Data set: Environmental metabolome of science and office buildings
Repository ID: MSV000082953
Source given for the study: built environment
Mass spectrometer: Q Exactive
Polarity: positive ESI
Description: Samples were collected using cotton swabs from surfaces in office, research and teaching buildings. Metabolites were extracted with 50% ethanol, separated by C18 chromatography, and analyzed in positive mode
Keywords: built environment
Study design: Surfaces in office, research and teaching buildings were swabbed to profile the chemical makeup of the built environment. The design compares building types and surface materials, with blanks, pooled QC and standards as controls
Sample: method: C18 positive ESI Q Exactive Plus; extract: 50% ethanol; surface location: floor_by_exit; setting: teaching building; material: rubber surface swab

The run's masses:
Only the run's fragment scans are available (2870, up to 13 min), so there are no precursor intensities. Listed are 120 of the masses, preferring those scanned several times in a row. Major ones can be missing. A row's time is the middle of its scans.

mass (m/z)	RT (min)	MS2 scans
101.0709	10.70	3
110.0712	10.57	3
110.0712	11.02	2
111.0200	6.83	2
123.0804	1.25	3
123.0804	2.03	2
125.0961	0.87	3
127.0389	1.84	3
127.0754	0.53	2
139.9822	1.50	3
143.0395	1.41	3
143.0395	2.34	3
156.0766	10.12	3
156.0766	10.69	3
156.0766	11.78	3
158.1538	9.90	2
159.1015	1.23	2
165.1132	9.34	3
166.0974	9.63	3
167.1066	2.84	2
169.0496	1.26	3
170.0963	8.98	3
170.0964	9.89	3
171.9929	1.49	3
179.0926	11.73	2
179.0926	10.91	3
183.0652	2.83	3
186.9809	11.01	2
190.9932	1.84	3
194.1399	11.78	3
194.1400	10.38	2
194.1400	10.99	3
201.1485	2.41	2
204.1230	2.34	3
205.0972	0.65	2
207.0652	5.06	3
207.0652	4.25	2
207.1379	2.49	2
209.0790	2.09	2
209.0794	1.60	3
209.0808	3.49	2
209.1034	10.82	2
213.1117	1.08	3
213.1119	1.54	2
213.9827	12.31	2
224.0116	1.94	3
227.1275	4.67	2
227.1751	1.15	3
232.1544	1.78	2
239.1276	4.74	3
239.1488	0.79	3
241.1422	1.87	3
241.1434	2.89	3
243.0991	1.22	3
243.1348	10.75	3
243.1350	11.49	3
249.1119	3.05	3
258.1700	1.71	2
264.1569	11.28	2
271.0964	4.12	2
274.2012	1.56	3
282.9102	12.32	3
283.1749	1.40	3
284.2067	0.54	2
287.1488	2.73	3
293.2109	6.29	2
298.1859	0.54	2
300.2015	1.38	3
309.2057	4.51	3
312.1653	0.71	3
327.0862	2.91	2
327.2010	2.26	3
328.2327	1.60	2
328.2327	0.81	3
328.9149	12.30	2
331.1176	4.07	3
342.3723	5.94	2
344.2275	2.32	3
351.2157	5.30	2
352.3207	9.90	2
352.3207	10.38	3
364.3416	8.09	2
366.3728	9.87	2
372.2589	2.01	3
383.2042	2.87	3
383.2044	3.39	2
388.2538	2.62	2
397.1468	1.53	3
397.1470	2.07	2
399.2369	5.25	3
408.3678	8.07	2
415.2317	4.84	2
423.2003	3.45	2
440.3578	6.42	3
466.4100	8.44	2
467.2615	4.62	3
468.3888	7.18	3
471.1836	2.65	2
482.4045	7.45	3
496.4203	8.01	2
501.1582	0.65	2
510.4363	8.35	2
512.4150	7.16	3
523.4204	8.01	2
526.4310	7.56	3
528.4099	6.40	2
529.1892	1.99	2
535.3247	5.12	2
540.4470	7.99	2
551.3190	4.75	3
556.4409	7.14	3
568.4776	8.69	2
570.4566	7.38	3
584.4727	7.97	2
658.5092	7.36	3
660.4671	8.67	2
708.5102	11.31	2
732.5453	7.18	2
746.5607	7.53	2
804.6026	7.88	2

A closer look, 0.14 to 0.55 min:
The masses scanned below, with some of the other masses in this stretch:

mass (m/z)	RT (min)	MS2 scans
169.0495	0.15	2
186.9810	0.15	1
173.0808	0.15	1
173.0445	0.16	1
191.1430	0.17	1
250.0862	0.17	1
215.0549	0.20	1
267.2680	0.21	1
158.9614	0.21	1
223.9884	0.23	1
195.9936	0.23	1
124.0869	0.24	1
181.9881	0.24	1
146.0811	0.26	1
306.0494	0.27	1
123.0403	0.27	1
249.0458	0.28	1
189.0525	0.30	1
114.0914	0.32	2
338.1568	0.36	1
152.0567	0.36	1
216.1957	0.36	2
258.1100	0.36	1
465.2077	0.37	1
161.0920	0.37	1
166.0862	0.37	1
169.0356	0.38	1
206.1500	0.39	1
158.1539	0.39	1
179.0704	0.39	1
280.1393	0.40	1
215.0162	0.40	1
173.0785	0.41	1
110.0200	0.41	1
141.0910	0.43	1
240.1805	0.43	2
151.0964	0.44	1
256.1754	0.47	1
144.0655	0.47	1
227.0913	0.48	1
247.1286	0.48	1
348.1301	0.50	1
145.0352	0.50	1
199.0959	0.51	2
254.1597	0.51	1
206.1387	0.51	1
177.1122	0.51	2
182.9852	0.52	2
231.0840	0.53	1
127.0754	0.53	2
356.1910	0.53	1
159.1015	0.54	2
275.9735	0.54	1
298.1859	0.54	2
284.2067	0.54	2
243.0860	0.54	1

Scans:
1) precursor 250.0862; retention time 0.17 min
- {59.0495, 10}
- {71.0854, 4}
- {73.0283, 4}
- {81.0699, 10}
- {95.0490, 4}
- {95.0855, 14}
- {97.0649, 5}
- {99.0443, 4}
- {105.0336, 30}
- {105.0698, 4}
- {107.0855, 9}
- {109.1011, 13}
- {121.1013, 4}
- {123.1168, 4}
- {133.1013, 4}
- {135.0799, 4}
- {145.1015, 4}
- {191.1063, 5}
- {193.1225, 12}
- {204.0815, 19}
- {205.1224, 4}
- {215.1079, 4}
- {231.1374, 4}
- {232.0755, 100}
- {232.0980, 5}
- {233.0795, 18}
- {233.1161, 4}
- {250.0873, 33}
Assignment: Ion C16H12NO2+, likely [M+H]+ of C16H11NO2; structure open. Confidence 0.96.
Peaks:
- 73.0283 C3H5O2+
- 95.0490 C6H7O+
- 105.0336 C7H5O+
- 204.0815 C15H10N+
- 232.0755 C16H10NO+
- 250.0873 precursor

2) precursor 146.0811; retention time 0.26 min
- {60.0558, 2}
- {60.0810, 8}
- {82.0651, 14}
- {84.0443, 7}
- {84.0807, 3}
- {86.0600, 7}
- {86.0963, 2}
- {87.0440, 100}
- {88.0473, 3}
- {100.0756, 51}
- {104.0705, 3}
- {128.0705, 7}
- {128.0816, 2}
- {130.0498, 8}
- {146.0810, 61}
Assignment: Ion C6H12NO3+, likely [M+H]+ of C6H11NO3; structure open. Confidence 0.95. Class: Carboxylic acids and derivatives.
Peaks:
- 60.0810 C3H10N+
- 82.0651 C5H8N+
- 84.0443 C4H6NO+
- 86.0600 C4H8NO+
- 87.0440 C4H7O2+
- 100.0756 C5H10NO+
- 128.0705 C6H10NO2+
- 130.0498 C5H8NO3+
- 146.0810 precursor
Structure candidates for C6H11NO3 [M+H]+, most likely first:
- CN1CC(O)CC1C(=O)O 11%
- O=C(O)C1CCC(O)CN1 3%
- not listed 86%

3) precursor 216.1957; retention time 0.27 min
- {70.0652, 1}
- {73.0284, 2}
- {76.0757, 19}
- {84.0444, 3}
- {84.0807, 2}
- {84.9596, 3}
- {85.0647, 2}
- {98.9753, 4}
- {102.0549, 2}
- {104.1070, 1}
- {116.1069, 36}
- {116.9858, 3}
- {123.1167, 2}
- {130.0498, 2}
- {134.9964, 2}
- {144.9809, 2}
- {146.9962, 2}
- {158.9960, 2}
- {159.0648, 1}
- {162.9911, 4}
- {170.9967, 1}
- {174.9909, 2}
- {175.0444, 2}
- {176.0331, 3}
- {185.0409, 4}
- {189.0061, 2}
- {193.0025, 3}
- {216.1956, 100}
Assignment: Ion C12H26NO2+, likely [M+H]+ of C12H25NO2; structure open. Confidence 0.86.
Peaks:
- 73.0284 C3H5O2+
- 76.0757 C3H10NO+
- 84.0444 C4H6NO+
- 84.0807 C5H10N+
- 85.0647 C5H9O+
- 102.0549 C4H8NO2+
- 104.1070 C5H14NO+
- 116.1069 C6H14NO+
- 123.1167 C9H15+
- 216.1956 precursor
Structure candidates for C12H25NO2 [M+H]+, most likely first:
- 1-(3-hydroxypropyl)-2,2,6,6-tetramethylpiperidin-4-ol, CC1(C)CC(O)CC(C)(C)N1CCCO (in silico) 11%
- 1-(2-hydroxypropyl)-2,2,6,6-tetramethylpiperidin-4-ol, CC(O)CN1C(C)(C)CC(O)CC1(C)C 4%
- not listed 85%

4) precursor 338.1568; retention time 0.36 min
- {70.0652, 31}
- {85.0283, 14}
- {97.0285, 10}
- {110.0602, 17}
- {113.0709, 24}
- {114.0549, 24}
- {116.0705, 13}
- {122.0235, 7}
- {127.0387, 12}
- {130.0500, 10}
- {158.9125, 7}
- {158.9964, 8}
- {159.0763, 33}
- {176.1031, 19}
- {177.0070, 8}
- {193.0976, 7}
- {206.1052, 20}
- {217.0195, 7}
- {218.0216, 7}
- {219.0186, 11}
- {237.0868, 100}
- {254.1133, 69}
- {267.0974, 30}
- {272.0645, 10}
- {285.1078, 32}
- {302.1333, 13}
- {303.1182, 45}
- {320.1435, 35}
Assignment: Ion C12H24N3O8+, likely [M+H]+ of C12H23N3O8; structure open. Confidence 0.96.
Peaks:
- 70.0652 C4H8N+
- 85.0283 C4H5O2+
- 97.0285 C5H5O2+
- 110.0602 C6H8NO+
- 113.0709 C5H9N2O+
- 114.0549 C5H8NO2+
- 116.0705 C5H10NO2+
- 122.0235 C6H4NO2+
- 127.0387 C6H7O3+
- 130.0500 C5H8NO3+
- 159.0763 C6H11N2O3+
- 176.1031 C6H14N3O3+
- 193.0976 C10H13N2O2+
- 206.1052 C11H14N2O2+•
- 237.0868 C11H13N2O4+
- 254.1133 C11H16N3O4+
- 267.0974 C12H15N2O5+
- 285.1078 C12H17N2O6+
- 303.1182 C12H19N2O7+
Structure candidates for C12H23N3O8 [M+H]+, most likely first:
- NC(=O)NCCCC(NCC(=O)C(O)C(O)C(O)CO)C(=O)O (in silico) 12%
- NC(=O)NCCCC(NCC1(O)OC(CO)C(O)C1O)C(=O)O (in silico) 3%
- not listed 85%

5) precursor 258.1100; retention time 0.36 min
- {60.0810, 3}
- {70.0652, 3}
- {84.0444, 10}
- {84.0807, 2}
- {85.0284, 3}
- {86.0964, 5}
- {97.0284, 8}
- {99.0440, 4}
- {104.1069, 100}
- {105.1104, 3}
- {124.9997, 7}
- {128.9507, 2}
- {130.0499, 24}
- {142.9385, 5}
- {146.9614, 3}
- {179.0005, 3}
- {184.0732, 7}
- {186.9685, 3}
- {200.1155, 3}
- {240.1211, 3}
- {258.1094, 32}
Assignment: Ion formula C8H21NO6P+; adduct and structure open. Confidence 1.00.
Peaks:
- 84.0444 C4H6NO+
- 86.0964 C5H12N+
- 97.0284 C5H5O2+
- 104.1069 C5H14NO+
- 124.9997 C2H6O4P+
- 130.0499 C5H8NO3+
- 184.0732 C5H15NO4P+
- 258.1094 precursor

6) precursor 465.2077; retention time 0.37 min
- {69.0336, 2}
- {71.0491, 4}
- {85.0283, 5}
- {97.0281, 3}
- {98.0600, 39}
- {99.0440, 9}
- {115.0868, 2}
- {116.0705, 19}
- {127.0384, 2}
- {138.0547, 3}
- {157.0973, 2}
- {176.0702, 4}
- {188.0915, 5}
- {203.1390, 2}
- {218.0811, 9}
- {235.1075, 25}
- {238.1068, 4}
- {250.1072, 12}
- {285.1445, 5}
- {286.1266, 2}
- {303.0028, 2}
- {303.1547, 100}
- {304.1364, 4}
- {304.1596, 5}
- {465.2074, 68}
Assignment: [M+H]+ of C19H32N2O11; a weak lead is COC1=C(NC(CCC(N)=O)COC2OC(CO)C(O)C(O)C2O)CC(O)(CO)CC1=O or something close to it. Confidence 0.52.
Peaks:
- 85.0283 C4H5O2+
- 98.0600 C5H8NO+
- 99.0440 C5H7O2+
- 116.0705 C5H10NO2+
- 176.0702 C10H10NO2+
- 188.0915 C8H14NO4+
- 218.0811 C12H12NO3+
- 235.1075 C12H15N2O3+
- 250.1072 C13H16NO4+
- 285.1445 C13H21N2O5+
- 303.1547 C13H23N2O6+
- 465.2074 precursor
Structure candidates for C19H32N2O11 [M+H]+, most likely first:
- COC1=C(NC(CCC(N)=O)COC2OC(CO)C(O)C(O)C2O)CC(O)(CO)CC1=O 26%
- COC1=C(NC(CCC(N)=O)COC2C(CO)OC(O)C(O)C2O)CC(O)(CO)CC1=O 13%
- not listed 61%

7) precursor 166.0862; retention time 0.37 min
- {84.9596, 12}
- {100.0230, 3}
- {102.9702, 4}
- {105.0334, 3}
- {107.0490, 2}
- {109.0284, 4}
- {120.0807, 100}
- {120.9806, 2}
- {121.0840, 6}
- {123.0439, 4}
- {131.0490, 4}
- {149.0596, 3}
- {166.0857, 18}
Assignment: C9H11NO2, [M+H]+: Phenylalanine or an isomer (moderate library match). C(N)(Cc1ccccc1)C(=O)O. Compound class: Carboxylic acids and derivatives.
Peaks:
- 107.0490 C7H7O+
- 120.0807 C8H10N+
- 131.0490 C9H7O+
- 149.0596 C9H9O2+
- 166.0857 precursor

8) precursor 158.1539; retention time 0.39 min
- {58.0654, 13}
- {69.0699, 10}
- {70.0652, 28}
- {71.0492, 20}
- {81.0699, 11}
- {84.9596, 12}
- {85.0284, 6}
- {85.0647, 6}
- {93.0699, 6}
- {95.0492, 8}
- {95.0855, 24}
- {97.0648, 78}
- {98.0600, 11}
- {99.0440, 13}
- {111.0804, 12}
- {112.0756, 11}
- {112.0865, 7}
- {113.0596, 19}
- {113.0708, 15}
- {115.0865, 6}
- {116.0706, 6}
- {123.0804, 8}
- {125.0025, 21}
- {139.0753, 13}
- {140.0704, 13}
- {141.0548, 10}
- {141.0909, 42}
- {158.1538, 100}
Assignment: Ion C9H20NO+, likely [M+H]+ of C9H19NO; structure open.

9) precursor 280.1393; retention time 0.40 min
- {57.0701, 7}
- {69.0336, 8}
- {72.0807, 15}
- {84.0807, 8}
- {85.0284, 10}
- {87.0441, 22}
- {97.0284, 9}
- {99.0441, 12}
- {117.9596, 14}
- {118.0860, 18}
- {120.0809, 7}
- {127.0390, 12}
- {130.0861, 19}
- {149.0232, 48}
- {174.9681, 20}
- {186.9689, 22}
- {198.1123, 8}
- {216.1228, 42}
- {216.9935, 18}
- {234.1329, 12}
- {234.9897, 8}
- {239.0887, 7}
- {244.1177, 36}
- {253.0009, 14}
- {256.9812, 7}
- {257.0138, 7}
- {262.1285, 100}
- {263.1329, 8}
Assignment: Ion C11H22NO7+, likely [M+H]+ of C11H21NO7; structure open. Confidence 0.94. Class: Carboxylic acids and derivatives.
Peaks:
- 57.0701 C4H9+
- 69.0336 C4H5O+
- 72.0807 C4H10N+
- 84.0807 C5H10N+
- 85.0284 C4H5O2+
- 87.0441 C4H7O2+
- 97.0284 C5H5O2+
- 99.0441 C5H7O2+
- 118.0860 C5H12NO2+
- 120.0809 C8H10N+
- 127.0390 C6H7O3+
- 130.0861 C6H12NO2+
- 149.0232 C8H5O3+
- 198.1123 C10H16NO3+
- 216.1228 C10H18NO4+
- 234.1329 C10H20NO5+
- 244.1177 C11H18NO5+
- 262.1285 C11H20NO6+

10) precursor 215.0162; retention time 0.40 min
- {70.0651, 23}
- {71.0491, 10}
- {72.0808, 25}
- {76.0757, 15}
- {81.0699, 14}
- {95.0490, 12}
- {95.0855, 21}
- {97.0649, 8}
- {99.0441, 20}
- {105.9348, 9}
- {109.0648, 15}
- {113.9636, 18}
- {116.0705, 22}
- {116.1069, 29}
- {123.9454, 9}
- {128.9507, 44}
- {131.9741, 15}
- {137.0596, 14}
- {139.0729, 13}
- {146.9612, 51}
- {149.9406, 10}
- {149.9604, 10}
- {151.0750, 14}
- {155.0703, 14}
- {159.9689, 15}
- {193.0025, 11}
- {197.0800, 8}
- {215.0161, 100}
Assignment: Likely inorganic or metal-containing ion. Confidence 0.80.

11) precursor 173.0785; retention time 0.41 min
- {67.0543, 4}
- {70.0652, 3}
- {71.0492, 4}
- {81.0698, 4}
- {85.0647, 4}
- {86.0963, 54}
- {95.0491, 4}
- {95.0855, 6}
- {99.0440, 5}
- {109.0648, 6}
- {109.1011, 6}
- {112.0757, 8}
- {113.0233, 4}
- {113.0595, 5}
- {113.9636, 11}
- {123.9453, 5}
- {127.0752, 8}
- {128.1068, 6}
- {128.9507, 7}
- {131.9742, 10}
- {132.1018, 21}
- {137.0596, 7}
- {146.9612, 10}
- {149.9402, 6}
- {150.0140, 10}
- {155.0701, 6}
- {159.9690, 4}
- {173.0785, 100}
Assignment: By mass alone: 113.0233 C5H5O3+, 99.0440 C5H7O2+, 70.0652 C4H8N+.

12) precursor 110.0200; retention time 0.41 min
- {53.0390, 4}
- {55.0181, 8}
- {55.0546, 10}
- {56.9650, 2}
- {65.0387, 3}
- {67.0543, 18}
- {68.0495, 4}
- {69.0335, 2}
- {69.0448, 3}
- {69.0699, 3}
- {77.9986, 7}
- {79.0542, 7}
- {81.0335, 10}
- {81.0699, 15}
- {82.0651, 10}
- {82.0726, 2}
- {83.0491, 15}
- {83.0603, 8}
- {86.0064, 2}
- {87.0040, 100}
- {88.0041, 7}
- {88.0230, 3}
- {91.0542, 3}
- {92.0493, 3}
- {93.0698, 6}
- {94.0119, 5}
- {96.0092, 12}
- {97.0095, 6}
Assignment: Likely inorganic or metal-containing ion. A better scan would help confirm this. Confidence 0.89.

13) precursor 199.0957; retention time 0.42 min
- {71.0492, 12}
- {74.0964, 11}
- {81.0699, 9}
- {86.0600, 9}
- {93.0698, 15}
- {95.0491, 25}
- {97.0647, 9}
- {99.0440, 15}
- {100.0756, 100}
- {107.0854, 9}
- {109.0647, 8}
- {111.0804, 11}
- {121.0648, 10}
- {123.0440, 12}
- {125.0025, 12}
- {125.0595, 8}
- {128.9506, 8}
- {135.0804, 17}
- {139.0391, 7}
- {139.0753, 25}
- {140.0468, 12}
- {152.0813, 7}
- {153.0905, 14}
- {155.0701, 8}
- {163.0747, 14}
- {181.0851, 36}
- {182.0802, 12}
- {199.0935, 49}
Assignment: Ion formula probably C10H15O4+. A better scan would help confirm this. Confidence 0.90.
Peaks:
- 71.0492 C4H7O+
- 81.0699 C6H9+
- 93.0698 C7H9+
- 95.0491 C6H7O+
- 97.0647 C6H9O+
- 99.0440 C5H7O2+
- 107.0854 C8H11+
- 109.0647 C7H9O+
- 111.0804 C7H11O+
- 121.0648 C8H9O+
- 123.0440 C7H7O2+
- 125.0595 C7H9O2+
- 135.0804 C9H11O+
- 139.0391 C7H7O3+
- 139.0753 C8H11O2+
- 140.0468 C7H8O3+•
- 153.0905 C9H13O2+
- 155.0701 C8H11O3+
- 163.0747 C10H11O2+
- 181.0851 C10H13O3+

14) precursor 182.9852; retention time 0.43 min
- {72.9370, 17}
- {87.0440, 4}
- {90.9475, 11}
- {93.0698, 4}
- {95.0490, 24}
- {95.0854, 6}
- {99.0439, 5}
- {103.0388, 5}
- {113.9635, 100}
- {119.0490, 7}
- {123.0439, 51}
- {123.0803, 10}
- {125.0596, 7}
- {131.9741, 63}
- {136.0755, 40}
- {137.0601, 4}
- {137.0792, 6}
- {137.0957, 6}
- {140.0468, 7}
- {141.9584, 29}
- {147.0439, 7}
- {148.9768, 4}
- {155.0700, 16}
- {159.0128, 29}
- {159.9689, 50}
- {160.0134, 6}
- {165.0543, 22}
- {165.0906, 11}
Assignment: Reads as iron adduct ion (FeC5H7N2O2+). Confidence 0.88.

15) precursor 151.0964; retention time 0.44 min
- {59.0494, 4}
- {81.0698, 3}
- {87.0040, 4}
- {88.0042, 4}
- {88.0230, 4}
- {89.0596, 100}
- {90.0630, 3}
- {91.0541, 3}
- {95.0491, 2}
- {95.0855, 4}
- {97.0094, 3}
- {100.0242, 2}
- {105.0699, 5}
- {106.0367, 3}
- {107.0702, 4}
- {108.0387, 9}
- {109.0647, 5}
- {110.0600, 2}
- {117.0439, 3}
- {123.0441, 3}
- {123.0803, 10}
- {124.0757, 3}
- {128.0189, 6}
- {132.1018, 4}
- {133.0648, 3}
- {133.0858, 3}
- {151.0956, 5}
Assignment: [M+H]+ of C6H14O4, probably Triethylene glycol, OCCOCCOCCO. Confidence 0.77. Class: Organooxygen compounds.
Peaks:
- 89.0596 C4H9O2+ (piece *CCOCCO)
- 107.0702 C4H11O3+
- 151.0956 precursor
Structure candidates for C6H14O4 [M+H]+, most likely first:
- Triethylene glycol, OCCOCCOCCO 77%
- not listed 23%

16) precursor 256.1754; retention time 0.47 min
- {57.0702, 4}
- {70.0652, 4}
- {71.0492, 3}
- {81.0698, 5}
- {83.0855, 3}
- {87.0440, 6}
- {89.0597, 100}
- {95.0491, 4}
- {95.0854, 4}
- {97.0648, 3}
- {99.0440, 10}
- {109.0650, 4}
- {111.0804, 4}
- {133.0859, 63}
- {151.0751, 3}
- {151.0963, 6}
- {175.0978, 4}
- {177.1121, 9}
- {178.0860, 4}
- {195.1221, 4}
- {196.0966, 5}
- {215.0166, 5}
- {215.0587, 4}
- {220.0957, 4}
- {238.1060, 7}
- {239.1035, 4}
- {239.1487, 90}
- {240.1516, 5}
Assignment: Tentatively pentaethylene glycol, OCCOCCOCCOCCOCCO (C10H22O6, [M+NH4]+). Confidence 0.63.
Peaks:
- 81.0698 C6H9+
- 87.0440 C4H7O2+
- 89.0597 C4H9O2+
- 95.0491 C6H7O+
- 95.0854 C7H11+
- 99.0440 C5H7O2+
- 111.0804 C7H11O+
- 133.0859 C6H13O3+
- 151.0963 C6H15O4+
- 177.1121 C8H17O4+
- 239.1487 C10H23O6+
Structure candidates for C10H22O6 [M+NH4]+, most likely first:
- pentaethylene glycol, OCCOCCOCCOCCOCCO 63%
- not listed 37%

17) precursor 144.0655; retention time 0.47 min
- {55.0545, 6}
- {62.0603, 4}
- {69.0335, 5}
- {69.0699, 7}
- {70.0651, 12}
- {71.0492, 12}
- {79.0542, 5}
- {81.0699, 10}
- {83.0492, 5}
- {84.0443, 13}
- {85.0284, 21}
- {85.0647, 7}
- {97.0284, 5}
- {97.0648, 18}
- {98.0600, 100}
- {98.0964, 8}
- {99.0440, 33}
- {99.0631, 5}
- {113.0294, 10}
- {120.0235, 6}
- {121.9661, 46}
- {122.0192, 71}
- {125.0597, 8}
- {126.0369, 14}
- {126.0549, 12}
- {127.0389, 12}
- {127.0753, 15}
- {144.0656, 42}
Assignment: Ion formula C6H10NO3+; adduct and structure open. Confidence 0.99.
Peaks:
- 55.0545 C4H7+
- 62.0603 C2H8NO+
- 69.0335 C4H5O+
- 69.0699 C5H9+
- 70.0651 C4H8N+
- 71.0492 C4H7O+
- 83.0492 C5H7O+
- 84.0443 C4H6NO+
- 85.0284 C4H5O2+
- 85.0647 C5H9O+
- 97.0284 C5H5O2+
- 98.0600 C5H8NO+
- 99.0440 C5H7O2+
- 126.0549 C6H8NO2+
- 127.0389 C6H7O3+
- 144.0656 precursor

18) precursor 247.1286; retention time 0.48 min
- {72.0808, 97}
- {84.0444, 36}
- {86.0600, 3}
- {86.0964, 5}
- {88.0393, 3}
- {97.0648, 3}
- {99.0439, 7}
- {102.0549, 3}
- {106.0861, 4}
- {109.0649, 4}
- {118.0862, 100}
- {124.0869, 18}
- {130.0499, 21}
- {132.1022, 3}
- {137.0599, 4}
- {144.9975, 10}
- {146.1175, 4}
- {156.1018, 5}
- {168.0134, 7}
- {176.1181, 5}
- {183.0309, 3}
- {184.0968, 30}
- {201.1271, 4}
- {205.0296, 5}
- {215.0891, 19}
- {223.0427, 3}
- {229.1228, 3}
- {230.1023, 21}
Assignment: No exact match. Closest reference: gamma-Glutamylleucine, CC(C)CC(NC(=O)CCC(N)C(=O)O)C(=O)O ([M+H]+ 261.1445), shifted by -14.0157 (-CH2). So [M+H]+ of C10H18N2O5. Probably one CH2 fewer (demethylated form or lower homolog); the site is not known. Treat the relationship as a lead only.
Peaks:
- 72.0808 C4H10N+
- 84.0444 C4H6NO+
- 86.0600 C4H8NO+
- 86.0964 C5H12N+
- 88.0393 C3H6NO2+
- 102.0549 C4H8NO2+
- 118.0862 C5H12NO2+
- 130.0499 C5H8NO3+
- 132.1022 C6H14NO2+
- 156.1018 C8H14NO2+
- 184.0968 C9H14NO3+
- 230.1023 C10H16NO5+

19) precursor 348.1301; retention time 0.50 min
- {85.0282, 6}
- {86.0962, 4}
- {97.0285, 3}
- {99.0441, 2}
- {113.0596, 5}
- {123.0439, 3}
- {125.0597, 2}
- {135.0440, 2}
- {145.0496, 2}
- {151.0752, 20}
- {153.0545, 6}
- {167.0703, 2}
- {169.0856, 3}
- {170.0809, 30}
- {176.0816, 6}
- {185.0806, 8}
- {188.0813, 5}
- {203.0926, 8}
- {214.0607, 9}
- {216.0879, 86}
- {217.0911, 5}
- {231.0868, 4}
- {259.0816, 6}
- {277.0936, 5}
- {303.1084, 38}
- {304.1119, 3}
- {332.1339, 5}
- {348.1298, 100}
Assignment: Ion C15H18N5O5+, likely [M+H]+ of C15H17N5O5; structure open. Confidence 0.76.
Peaks:
- 85.0282 C4H5O2+
- 86.0962 C5H12N+
- 113.0596 C6H9O2+
- 151.0752 C9H11O2+
- 153.0545 C8H9O3+
- 170.0809 C8H12NO3+
- 176.0816 C9H10N3O+
- 185.0806 C9H13O4+
- 188.0813 C10H10N3O+
- 203.0926 C10H11N4O+
- 214.0607 C11H8N3O2+
- 216.0879 C10H10N5O+
- 231.0868 C11H11N4O2+
- 259.0816 C12H11N4O3+
- 277.0936 C12H13N4O4+
- 303.1084 C14H15N4O4+
- 348.1298 precursor
Structure candidates for C15H17N5O5 [M+H]+, most likely first:
- Kinetin Riboside, OCC1OC(n2cnc3c(NCc4ccco4)ncnc32)C(O)C1O 20%
- not listed 80%

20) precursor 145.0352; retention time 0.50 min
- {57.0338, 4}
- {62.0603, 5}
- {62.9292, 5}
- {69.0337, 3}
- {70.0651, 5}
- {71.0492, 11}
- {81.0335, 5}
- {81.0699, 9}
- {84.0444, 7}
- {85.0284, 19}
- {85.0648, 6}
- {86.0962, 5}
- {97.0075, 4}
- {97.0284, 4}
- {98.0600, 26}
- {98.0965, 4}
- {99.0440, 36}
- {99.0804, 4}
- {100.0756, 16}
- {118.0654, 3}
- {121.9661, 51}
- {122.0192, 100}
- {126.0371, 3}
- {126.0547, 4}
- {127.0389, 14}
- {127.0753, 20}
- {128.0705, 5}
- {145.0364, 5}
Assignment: By mass alone: 99.0440 C5H7O2+, 85.0284 C4H5O2+, 84.0444 C4H6NO+, 71.0492 C4H7O+.

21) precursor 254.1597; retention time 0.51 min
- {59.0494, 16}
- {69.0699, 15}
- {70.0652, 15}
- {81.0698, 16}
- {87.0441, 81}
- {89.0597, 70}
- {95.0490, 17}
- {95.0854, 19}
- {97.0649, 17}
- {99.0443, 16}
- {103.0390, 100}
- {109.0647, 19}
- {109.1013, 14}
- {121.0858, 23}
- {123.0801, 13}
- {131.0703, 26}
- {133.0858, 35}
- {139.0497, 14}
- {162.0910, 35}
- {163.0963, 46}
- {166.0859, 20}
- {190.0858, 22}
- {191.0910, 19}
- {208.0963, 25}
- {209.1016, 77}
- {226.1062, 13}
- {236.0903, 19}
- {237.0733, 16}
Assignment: Ion C10H24NO6+, likely [M+NH4]+ of C10H20O6; structure open. Confidence 0.89.
Peaks:
- 59.0494 C3H7O+
- 69.0699 C5H9+
- 81.0698 C6H9+
- 87.0441 C4H7O2+
- 89.0597 C4H9O2+
- 95.0490 C6H7O+
- 95.0854 C7H11+
- 97.0649 C6H9O+
- 99.0443 C5H7O2+
- 103.0390 C4H7O3+
- 109.0647 C7H9O+
- 109.1013 C8H13+
- 121.0858 C5H13O3+
- 123.0801 C8H11O+
- 131.0703 C6H11O3+
- 133.0858 C6H13O3+
- 163.0963 C7H15O4+
- 166.0859 C9H12NO2+
- 191.0910 C8H15O5+
- 209.1016 C8H17O6+

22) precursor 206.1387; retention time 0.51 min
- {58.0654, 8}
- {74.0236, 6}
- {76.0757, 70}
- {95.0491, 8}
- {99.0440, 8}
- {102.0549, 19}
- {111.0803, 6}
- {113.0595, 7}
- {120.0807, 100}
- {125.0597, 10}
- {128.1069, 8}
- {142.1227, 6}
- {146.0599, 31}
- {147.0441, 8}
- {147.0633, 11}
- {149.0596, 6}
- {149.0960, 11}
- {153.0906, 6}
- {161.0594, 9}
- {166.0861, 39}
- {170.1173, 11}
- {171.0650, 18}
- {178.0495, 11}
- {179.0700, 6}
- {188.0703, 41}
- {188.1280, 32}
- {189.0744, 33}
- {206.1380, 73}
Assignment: Likely Dexpanthenol, CC(C)(CO)C(O)C(=O)NCCCO or a close isomer (C9H19NO4, [M+H]+). Confidence 0.76.
Peaks:
- 58.0654 C3H8N+
- 74.0236 C2H4NO2+
- 76.0757 C3H10NO+
- 95.0491 C6H7O+
- 99.0440 C5H7O2+
- 102.0549 C4H8NO2+
- 111.0803 C7H11O+
- 113.0595 C6H9O2+
- 120.0807 C8H10N+
- 125.0597 C7H9O2+
- 128.1069 C7H14NO+
- 142.1227 C8H16NO+
- 153.0906 C9H13O2+
- 170.1173 C9H16NO2+
- 188.1280 C9H18NO3+
- 206.1380 precursor
Structure candidates for C9H19NO4 [M+H]+, most likely first:
- Dexpanthenol, CC(C)(CO)C(O)C(=O)NCCCO 40%
- 2,2-dihydroxy-N-(3-hydroxypropyl)-3,3-dimethylbutanamide, CC(C)(C)C(O)(O)C(=O)NCCCO 6%
- 2,4-dihydroxy-2-(3-hydroxypropylamino)-3,3-dimethylbutanal, CC(C)(CO)C(O)(C=O)NCCCO 4%
- not listed 50%

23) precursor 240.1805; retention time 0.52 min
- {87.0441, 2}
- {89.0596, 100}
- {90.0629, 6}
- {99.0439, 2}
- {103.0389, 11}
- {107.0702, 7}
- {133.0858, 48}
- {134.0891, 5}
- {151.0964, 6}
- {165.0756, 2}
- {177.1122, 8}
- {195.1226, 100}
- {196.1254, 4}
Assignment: [M+NH4]+ of C10H22O5, probably 3,6,9,12-Tetraoxatetradecan-1-ol, CCOCCOCCOCCOCCO. Confidence 0.72. Class: Organooxygen compounds.
Peaks:
- 89.0596 C4H9O2+
- 103.0389 C4H7O3+
- 107.0702 C4H11O3+ (piece *OCCOCCO)
- 151.0964 C6H15O4+ (piece *OCCOCCOCCO)
- 177.1122 C8H17O4+
- 195.1226 C8H19O5+
Structure candidates for C10H22O5 [M+NH4]+, most likely first:
- 3,6,9,12-Tetraoxatetradecan-1-ol, CCOCCOCCOCCOCCO 72%
- not listed 28%

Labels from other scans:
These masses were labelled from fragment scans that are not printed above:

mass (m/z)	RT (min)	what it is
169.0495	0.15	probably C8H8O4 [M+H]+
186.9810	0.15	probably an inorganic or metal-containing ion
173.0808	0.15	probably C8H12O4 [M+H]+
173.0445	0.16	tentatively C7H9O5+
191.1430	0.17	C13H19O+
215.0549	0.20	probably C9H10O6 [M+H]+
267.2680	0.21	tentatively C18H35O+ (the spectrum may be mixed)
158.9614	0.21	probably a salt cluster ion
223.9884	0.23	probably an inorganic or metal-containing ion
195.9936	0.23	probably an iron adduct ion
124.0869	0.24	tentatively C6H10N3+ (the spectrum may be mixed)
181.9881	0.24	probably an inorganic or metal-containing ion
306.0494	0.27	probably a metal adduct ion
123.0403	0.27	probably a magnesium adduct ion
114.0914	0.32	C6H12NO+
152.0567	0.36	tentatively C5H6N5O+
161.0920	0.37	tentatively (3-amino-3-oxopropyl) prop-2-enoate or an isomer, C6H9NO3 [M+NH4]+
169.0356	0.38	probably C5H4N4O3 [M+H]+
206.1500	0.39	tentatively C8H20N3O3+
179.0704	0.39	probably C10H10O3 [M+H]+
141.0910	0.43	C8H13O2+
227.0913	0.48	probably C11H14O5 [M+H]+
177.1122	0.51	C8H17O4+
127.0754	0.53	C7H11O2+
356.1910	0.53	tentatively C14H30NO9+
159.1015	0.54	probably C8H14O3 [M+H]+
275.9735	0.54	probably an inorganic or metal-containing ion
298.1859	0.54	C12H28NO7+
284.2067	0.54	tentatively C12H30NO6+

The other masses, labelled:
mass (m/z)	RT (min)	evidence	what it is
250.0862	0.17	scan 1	probably C16H11NO2 [M+H]+
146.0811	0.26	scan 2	probably C6H11NO3 [M+H]+
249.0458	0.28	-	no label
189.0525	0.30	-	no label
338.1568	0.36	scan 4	probably C12H23N3O8 [M+H]+
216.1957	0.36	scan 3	probably C12H25NO2 [M+H]+
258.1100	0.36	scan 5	C8H21NO6P+
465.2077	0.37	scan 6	tentatively COC1=C(NC(CCC(N)=O)COC2OC(CO)C(O)C(O)C2O)CC(O)(CO)CC1=O or an isomer, C19H32N2O11 [M+H]+
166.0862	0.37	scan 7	tentatively Phenylalanine or an isomer, C9H11NO2 [M+H]+
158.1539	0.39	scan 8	probably C9H19NO [M+H]+
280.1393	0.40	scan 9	probably C11H21NO7 [M+H]+
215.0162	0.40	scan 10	probably an inorganic or metal-containing ion
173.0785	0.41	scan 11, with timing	probably [M+Na]+ of the molecule that gives 151.0964 (likely Triethylene glycol), usually a lab contaminant
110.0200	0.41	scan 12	probably an inorganic or metal-containing ion
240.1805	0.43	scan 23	likely 3,6,9,12-Tetraoxatetradecan-1-ol, C10H22O5 [M+NH4]+, usually a lab contaminant
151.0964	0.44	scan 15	likely Triethylene glycol, C6H14O4 [M+H]+, usually a lab contaminant
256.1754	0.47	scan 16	tentatively pentaethylene glycol, C10H22O6 [M+NH4]+, usually a lab contaminant
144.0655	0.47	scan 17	C6H10NO3+
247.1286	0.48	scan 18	probably C10H18N2O5 [M+H]+
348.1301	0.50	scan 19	probably C15H17N5O5 [M+H]+
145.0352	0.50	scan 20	no label
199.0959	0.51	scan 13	tentatively C10H15O4+
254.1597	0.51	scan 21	probably C10H20O6 [M+NH4]+
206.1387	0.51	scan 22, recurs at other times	likely Dexpanthenol or an isomer, C9H19NO4 [M+H]+ (perhaps background, or a peak's tail)
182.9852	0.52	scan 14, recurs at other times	probably an iron adduct ion (perhaps background, or a peak's tail)
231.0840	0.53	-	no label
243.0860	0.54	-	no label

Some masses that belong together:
- At 0.44 min, 2 masses probably come from one molecule, likely Triethylene glycol (C6H14O4), usually a lab contaminant: 151.0964 [M+H]+ and 173.0785 [M+Na]+.